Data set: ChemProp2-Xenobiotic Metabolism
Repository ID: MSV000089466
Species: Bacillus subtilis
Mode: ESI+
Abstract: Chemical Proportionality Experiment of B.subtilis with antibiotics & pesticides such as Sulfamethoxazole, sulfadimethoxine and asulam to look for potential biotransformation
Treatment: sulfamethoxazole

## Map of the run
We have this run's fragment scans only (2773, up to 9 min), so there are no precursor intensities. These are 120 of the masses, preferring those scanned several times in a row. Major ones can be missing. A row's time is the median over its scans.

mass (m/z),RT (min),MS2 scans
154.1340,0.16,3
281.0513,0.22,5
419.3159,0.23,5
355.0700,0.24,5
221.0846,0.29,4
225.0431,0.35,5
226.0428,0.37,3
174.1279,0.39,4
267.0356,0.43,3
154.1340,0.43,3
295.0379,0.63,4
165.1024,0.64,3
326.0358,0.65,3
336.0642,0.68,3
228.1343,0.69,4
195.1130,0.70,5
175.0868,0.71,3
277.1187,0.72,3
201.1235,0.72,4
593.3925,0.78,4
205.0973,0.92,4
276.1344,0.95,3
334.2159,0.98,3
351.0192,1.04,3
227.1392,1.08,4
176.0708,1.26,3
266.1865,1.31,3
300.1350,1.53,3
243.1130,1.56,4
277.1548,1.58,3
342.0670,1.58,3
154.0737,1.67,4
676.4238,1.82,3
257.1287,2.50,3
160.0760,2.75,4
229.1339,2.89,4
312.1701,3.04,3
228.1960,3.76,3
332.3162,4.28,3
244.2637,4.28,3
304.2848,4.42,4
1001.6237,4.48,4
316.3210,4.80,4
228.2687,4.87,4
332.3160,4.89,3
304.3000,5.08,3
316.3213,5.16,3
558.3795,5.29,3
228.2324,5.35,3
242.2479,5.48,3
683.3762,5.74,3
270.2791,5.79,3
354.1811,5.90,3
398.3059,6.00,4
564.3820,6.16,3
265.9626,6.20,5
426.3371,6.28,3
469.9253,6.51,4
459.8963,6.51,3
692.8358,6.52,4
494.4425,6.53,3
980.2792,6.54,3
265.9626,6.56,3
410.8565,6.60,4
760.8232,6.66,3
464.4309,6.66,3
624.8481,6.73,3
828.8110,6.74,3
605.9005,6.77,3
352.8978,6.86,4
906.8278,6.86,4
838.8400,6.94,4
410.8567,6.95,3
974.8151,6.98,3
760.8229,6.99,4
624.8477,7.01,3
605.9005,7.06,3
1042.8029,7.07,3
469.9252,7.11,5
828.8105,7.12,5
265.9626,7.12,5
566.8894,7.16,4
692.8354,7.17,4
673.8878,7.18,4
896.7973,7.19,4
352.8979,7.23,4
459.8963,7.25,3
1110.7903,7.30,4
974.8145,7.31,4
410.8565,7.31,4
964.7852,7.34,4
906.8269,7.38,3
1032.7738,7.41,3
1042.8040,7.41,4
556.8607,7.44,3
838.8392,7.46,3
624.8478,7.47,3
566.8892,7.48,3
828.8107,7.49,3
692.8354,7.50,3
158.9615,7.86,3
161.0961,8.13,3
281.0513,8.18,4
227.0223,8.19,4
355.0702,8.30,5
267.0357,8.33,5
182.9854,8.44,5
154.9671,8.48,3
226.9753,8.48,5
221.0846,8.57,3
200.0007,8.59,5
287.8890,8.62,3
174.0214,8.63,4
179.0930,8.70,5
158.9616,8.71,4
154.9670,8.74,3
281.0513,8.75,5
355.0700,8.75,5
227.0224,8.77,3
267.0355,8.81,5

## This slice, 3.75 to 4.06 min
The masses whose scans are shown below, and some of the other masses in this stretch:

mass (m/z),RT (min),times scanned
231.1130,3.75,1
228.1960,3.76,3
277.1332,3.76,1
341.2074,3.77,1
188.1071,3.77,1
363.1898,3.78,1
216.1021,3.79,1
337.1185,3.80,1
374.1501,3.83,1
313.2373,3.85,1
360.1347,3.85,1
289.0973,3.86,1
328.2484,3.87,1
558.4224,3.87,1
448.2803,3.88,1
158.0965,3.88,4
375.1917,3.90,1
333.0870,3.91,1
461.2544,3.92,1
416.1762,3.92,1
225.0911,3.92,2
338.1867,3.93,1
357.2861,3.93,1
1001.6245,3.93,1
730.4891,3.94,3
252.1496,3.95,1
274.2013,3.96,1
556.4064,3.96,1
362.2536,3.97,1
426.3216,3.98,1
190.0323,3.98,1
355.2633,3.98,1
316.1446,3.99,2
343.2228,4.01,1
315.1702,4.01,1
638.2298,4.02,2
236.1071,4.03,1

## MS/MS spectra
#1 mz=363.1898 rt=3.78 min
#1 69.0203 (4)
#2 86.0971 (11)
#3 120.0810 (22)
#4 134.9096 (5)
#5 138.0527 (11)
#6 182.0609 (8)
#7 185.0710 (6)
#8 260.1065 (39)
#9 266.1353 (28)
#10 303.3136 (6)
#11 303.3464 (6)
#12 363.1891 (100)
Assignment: Composition C17H28N2NaO5+; not identified further. A better scan would help confirm this.

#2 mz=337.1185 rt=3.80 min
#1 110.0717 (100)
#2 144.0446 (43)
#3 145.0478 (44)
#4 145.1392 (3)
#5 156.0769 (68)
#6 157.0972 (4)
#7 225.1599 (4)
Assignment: Best ion formula, uncertain: C19H17N2O4+. This ion alone may not settle the call.

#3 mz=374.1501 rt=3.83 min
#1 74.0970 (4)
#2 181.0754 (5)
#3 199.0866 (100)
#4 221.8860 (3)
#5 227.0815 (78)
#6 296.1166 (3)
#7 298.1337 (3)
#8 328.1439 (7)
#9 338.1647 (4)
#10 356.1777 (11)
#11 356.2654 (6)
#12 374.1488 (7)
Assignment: [M+H]+ of C22H19N3O3, probably Cc1nc(C(=O)NC(Cc2ccccc2)C(=O)O)cc2c1[nH]c1ccccc12.
Chance of each structure for C22H19N3O3 [M+H]+:
  Cc1nc(C(=O)NC(Cc2ccccc2)C(=O)O)cc2c1[nH]c1ccccc12: 0.72
  none of these: 0.28
Fragment ions:
  181.0754 C12H9N2+
  199.0866 C12H11N2O+
  227.0815 C13H11N2O2+
  374.1488 precursor

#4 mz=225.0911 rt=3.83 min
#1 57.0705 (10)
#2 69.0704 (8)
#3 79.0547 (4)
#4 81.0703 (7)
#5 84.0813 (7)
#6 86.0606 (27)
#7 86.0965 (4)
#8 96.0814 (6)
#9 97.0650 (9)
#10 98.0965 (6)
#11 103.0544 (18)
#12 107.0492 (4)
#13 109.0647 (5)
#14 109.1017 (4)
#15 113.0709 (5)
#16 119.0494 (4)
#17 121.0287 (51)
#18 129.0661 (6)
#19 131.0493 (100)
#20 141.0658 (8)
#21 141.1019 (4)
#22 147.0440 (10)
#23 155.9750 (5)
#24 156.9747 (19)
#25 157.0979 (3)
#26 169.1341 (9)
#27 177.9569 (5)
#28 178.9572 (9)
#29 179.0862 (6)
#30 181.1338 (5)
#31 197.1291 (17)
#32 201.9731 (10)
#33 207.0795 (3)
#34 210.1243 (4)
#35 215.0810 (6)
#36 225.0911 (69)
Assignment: Tentatively 4'-Hydroxychalcone, O=C(C=Cc1ccccc1)c1ccc(O)cc1 (C15H12O2, [M+H]+). Class: Linear 1,3-diarylpropanoids.
Chance of each structure for C15H12O2 [M+H]+:
  4'-Hydroxychalcone, O=C(C=Cc1ccccc1)c1ccc(O)cc1: 0.65
  none of these: 0.35
Fragment ions:
  103.0544 C8H7+
  109.0647 C7H9O+
  119.0494 C8H7O+
  121.0287 C7H5O2+
  131.0493 C9H7O+ (loss of C6H6O)
  147.0440 C9H7O2+ (loss of C6H6)
  179.0862 C14H11+ (loss of CH2O2)
  225.0911 precursor

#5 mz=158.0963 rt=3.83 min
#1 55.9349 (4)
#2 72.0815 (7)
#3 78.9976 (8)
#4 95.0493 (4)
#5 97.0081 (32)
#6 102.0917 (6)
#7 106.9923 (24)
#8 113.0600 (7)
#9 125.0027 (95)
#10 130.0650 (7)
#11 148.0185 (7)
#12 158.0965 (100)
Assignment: Small ions: 130.0650 C9H8N+.

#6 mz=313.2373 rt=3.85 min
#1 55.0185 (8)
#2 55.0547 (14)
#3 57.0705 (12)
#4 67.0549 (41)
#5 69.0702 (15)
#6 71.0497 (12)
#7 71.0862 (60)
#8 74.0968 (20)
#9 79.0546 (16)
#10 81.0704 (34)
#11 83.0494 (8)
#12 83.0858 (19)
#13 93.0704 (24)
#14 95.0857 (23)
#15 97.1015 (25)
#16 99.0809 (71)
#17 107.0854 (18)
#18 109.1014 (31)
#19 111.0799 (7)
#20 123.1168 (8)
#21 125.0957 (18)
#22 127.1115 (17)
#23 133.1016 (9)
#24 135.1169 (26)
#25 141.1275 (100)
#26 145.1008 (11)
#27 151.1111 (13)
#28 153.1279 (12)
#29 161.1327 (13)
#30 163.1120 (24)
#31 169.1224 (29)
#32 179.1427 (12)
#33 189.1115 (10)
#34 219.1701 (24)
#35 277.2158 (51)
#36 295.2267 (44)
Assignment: Composition C18H33O4+; not identified further.
Fragment ions:
  55.0185 C3H3O+
  55.0547 C4H7+
  57.0705 C4H9+
  67.0549 C5H7+
  69.0702 C5H9+
  71.0497 C4H7O+
  71.0862 C5H11+
  79.0546 C6H7+
  81.0704 C6H9+
  83.0494 C5H7O+
  83.0858 C6H11+
  93.0704 C7H9+
  95.0857 C7H11+
  97.1015 C7H13+
  99.0809 C6H11O+
  107.0854 C8H11+
  109.1014 C8H13+
  111.0799 C7H11O+
  123.1168 C9H15+
  125.0957 C8H13O+
  127.1115 C8H15O+
  133.1016 C10H13+
  135.1169 C10H15+
  141.1275 C9H17O+
  145.1008 C11H13+
  151.1111 C10H15O+
  153.1279 C10H17O+
  161.1327 C12H17+
  163.1120 C11H15O+
  169.1224 C10H17O2+
  179.1427 C12H19O+
  277.2158 C18H29O2+ (loss of 2 H2O)
  295.2267 C18H31O3+ (loss of H2O)

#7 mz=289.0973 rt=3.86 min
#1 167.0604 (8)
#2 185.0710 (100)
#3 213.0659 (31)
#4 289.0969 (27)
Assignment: Tentatively Eudistomin y1, O=C(c1ccc(O)cc1)c1nccc2c1[nH]c1ccccc12 (C18H12N2O2, [M+H]+).
Chance of each structure for C18H12N2O2 [M+H]+:
  Eudistomin y1, O=C(c1ccc(O)cc1)c1nccc2c1[nH]c1ccccc12: 0.54
  none of these: 0.46
Fragment ions:
  167.0604 C11H7N2+
  185.0710 C11H9N2O+
  213.0659 C12H9N2O2+ (loss of C6H4)
  289.0969 precursor

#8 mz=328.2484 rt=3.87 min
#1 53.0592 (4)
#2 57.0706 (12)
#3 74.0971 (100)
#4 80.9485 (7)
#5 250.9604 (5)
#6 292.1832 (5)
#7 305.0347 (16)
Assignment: Best ion formula, uncertain: C18H34NO4+.
Fragment ions:
  57.0706 C4H9+
  74.0971 C4H12N+

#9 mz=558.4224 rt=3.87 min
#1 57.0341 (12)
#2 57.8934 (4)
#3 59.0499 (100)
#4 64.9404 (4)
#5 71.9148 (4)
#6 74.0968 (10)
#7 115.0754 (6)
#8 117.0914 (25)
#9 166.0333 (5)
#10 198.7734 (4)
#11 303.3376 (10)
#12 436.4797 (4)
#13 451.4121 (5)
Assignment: [M+NH4]+ of C27H56O10, probably PPG (9), CC(O)COC(C)COC(C)COC(C)COC(C)COC(C)COC(C)COC(C)COC(C)CO. Class: Organooxygen compounds.
Chance of each structure for C27H56O10 [M+NH4]+:
  PPG (9), CC(O)COC(C)COC(C)COC(C)COC(C)COC(C)COC(C)COC(C)COC(C)CO: 0.83
  none of these: 0.17
Fragment ions:
  57.0341 C3H5O+
  59.0499 C3H7O+
  115.0754 C6H11O2+
  117.0914 C6H13O2+

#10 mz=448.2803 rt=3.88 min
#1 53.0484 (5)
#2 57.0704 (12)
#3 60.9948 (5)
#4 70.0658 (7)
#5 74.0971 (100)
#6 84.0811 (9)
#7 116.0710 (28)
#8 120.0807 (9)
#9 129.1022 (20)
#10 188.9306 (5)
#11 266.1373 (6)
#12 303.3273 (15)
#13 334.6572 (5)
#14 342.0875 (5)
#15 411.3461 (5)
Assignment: Small ions: 129.1022 C6H13N2O+, 120.0807 C8H10N+, 116.0710 C5H10NO2+, 84.0811 C5H10N+, 74.0971 C4H12N+, 57.0704 C4H9+.

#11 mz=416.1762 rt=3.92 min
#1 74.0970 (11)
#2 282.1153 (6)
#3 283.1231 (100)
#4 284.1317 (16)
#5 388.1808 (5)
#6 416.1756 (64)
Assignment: Level 4: C28H21N3O | [M+H]+.
Fragment ions:
  283.1231 C20H15N2+
  284.1317 C20H16N2+•
  388.1808 C27H22N3+ (loss of CO)
  416.1756 precursor

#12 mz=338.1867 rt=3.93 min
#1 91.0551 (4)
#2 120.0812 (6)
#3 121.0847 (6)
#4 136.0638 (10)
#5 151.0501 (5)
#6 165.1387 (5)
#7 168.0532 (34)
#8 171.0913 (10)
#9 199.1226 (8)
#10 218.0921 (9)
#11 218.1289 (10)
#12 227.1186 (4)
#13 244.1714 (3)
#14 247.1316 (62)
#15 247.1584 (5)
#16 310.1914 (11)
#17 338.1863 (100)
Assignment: Best ion formula, uncertain: C20H24N3O2+.
Fragment ions:
  91.0551 C7H7+
  120.0812 C8H10N+
  136.0638 C7H8N2O+•
  151.0501 C7H7N2O2+
  165.1387 C10H17N2+
  171.0913 C11H11N2+
  199.1226 C13H15N2+
  218.0921 C11H12N3O2+
  218.1289 C12H16N3O+
  227.1186 C14H15N2O+
  247.1316 C13H17N3O2+•
  310.1914 C19H24N3O+ (loss of CO)
  338.1863 precursor

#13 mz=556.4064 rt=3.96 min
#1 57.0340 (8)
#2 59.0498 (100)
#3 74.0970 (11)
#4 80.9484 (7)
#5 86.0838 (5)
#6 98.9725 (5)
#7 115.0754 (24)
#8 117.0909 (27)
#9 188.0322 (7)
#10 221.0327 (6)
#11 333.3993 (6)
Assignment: Likely formula C27H54O10 ([M+NH4]+, ion C27H58NO10+). Class: Organooxygen compounds.
Chance of each structure for C27H54O10 [M+NH4]+:
  CC(O)COC(C)COC(C)COC(C)COC(C)COC(C)COC(C)COC(C)COCC1CO1 (in silico): 0.11
  CC(CO)OCC(C)OCC(C)OCC(C)OCC(C)OCC(C)OCC(C)OCC(C)OCC1CO1 (in silico): 0.03
  none of these: 0.86
Fragment ions:
  57.0340 C3H5O+
  59.0498 C3H7O+
  115.0754 C6H11O2+
  117.0909 C6H13O2+

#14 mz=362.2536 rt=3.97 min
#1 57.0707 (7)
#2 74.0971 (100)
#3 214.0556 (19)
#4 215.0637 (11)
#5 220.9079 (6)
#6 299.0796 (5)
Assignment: Best ion formula, uncertain: C18H36NO6+.
Fragment ions:
  57.0707 C4H9+
  74.0971 C4H12N+

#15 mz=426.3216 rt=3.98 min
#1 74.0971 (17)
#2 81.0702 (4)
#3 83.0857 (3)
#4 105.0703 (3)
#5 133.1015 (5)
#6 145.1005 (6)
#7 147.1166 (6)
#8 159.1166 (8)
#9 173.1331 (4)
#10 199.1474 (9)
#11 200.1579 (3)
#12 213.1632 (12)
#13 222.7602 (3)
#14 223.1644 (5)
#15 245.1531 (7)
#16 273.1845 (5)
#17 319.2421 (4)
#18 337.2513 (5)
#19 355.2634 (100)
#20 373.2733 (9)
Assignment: Tentatively cholic acid, CC(CCC(=O)O)C1CCC2C3C(O)CC4CC(O)CCC4(C)C3CC(O)C12C (C24H40O5, [M+NH4]+). Class: Steroids and steroid derivatives.
Chance of each structure for C24H40O5 [M+NH4]+:
  cholic acid, CC(CCC(=O)O)C1CCC2C3C(O)CC4CC(O)CCC4(C)C3CC(O)C12C: 0.61
  avicholic acid, CC(CCC(=O)O)C1C(O)CC2C3C(O)CC4CC(O)CCC4(C)C3CCC21C: 0.04
  none of these: 0.35
Fragment ions:
  133.1015 C10H13+
  145.1005 C11H13+
  147.1166 C11H15+
  159.1166 C12H15+
  173.1331 C13H17+
  213.1632 C16H21+
  355.2634 C24H35O2+

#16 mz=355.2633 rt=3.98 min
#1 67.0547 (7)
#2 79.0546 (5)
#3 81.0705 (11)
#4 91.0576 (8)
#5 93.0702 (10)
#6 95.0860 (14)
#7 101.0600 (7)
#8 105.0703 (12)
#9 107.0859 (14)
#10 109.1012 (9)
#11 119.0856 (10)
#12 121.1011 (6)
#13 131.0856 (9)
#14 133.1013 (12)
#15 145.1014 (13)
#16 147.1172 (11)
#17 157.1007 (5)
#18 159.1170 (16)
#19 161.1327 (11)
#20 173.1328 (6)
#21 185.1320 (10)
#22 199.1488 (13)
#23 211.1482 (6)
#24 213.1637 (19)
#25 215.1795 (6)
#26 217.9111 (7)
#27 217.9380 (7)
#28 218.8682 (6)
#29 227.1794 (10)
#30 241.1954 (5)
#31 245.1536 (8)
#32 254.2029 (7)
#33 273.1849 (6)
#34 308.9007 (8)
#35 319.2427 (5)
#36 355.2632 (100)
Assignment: Composition C24H35O2+; not identified further. Class: Steroids and steroid derivatives.
Fragment ions:
  67.0547 C5H7+
  79.0546 C6H7+
  81.0705 C6H9+
  93.0702 C7H9+
  95.0860 C7H11+
  101.0600 C5H9O2+
  105.0703 C8H9+
  107.0859 C8H11+
  109.1012 C8H13+
  119.0856 C9H11+
  121.1011 C9H13+
  131.0856 C10H11+
  133.1013 C10H13+
  145.1014 C11H13+
  147.1172 C11H15+
  157.1007 C12H13+
  159.1170 C12H15+
  161.1327 C12H17+
  173.1328 C13H17+
  185.1320 C14H17+
  199.1488 C15H19+
  211.1482 C16H19+
  213.1637 C16H21+
  215.1795 C16H23+
  227.1794 C17H23+
  241.1954 C18H25+
  245.1536 C16H21O2+
  254.2029 C19H26+•
  273.1849 C18H25O2+ (loss of C6H10)
  319.2427 C24H31+ (loss of 2 H2O)
  355.2632 precursor

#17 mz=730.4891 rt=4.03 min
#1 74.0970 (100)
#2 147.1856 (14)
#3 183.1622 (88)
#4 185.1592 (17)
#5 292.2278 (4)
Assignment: Small ions: 74.0970 C4H12N+. Tentative formulas, best first: C42H68NO9+, score 0.54. If right, neutral C42H67NO9, [M+H]+.

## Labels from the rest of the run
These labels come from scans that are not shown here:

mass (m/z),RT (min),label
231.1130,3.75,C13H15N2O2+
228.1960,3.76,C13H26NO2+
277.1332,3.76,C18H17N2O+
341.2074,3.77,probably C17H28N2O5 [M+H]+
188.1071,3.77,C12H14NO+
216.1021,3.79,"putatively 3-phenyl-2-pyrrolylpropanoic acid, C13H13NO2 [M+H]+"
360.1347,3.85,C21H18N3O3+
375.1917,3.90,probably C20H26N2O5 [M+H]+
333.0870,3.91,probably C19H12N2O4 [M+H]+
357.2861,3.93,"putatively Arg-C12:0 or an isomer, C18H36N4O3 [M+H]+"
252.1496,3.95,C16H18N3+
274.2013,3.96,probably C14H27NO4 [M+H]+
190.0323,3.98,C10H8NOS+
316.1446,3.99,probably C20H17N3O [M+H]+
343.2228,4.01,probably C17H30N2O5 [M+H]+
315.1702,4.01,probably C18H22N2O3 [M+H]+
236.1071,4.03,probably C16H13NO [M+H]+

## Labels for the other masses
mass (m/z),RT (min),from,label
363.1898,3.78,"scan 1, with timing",probably [M+Na]+ of the molecule that gives 341.2074 (C17H28N2O5)
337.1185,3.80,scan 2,tentatively C19H17N2O4+
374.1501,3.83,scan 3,"likely Cc1nc(C(=O)NC(Cc2ccccc2)C(=O)O)cc2c1[nH]c1ccccc12, C22H19N3O3 [M+H]+"
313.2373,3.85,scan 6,C18H33O4+
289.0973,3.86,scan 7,"tentatively Eudistomin y1, C18H12N2O2 [M+H]+"
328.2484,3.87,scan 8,tentatively C18H34NO4+
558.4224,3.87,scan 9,"likely PPG (9), C27H56O10 [M+NH4]+, usually a lab contaminant"
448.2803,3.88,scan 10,unknown
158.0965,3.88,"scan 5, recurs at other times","unknown (perhaps background, or a peak's tail)"
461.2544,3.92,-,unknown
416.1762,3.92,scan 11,probably C28H21N3O [M+H]+
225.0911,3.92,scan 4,"tentatively 4'-Hydroxychalcone, C15H12O2 [M+H]+"
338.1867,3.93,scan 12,tentatively C20H24N3O2+
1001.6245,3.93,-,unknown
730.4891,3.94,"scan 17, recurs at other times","unknown (perhaps background, or a peak's tail)"
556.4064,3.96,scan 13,probably C27H54O10 [M+NH4]+
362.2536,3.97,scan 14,tentatively C18H36NO6+
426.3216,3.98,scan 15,"tentatively cholic acid, C24H40O5 [M+NH4]+"
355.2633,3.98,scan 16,C24H35O2+
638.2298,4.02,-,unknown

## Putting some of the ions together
- At 3.77 min, 2 masses probably come from one molecule, C17H28N2O5: 341.2074 [M+H]+ and 363.1898 [M+Na]+.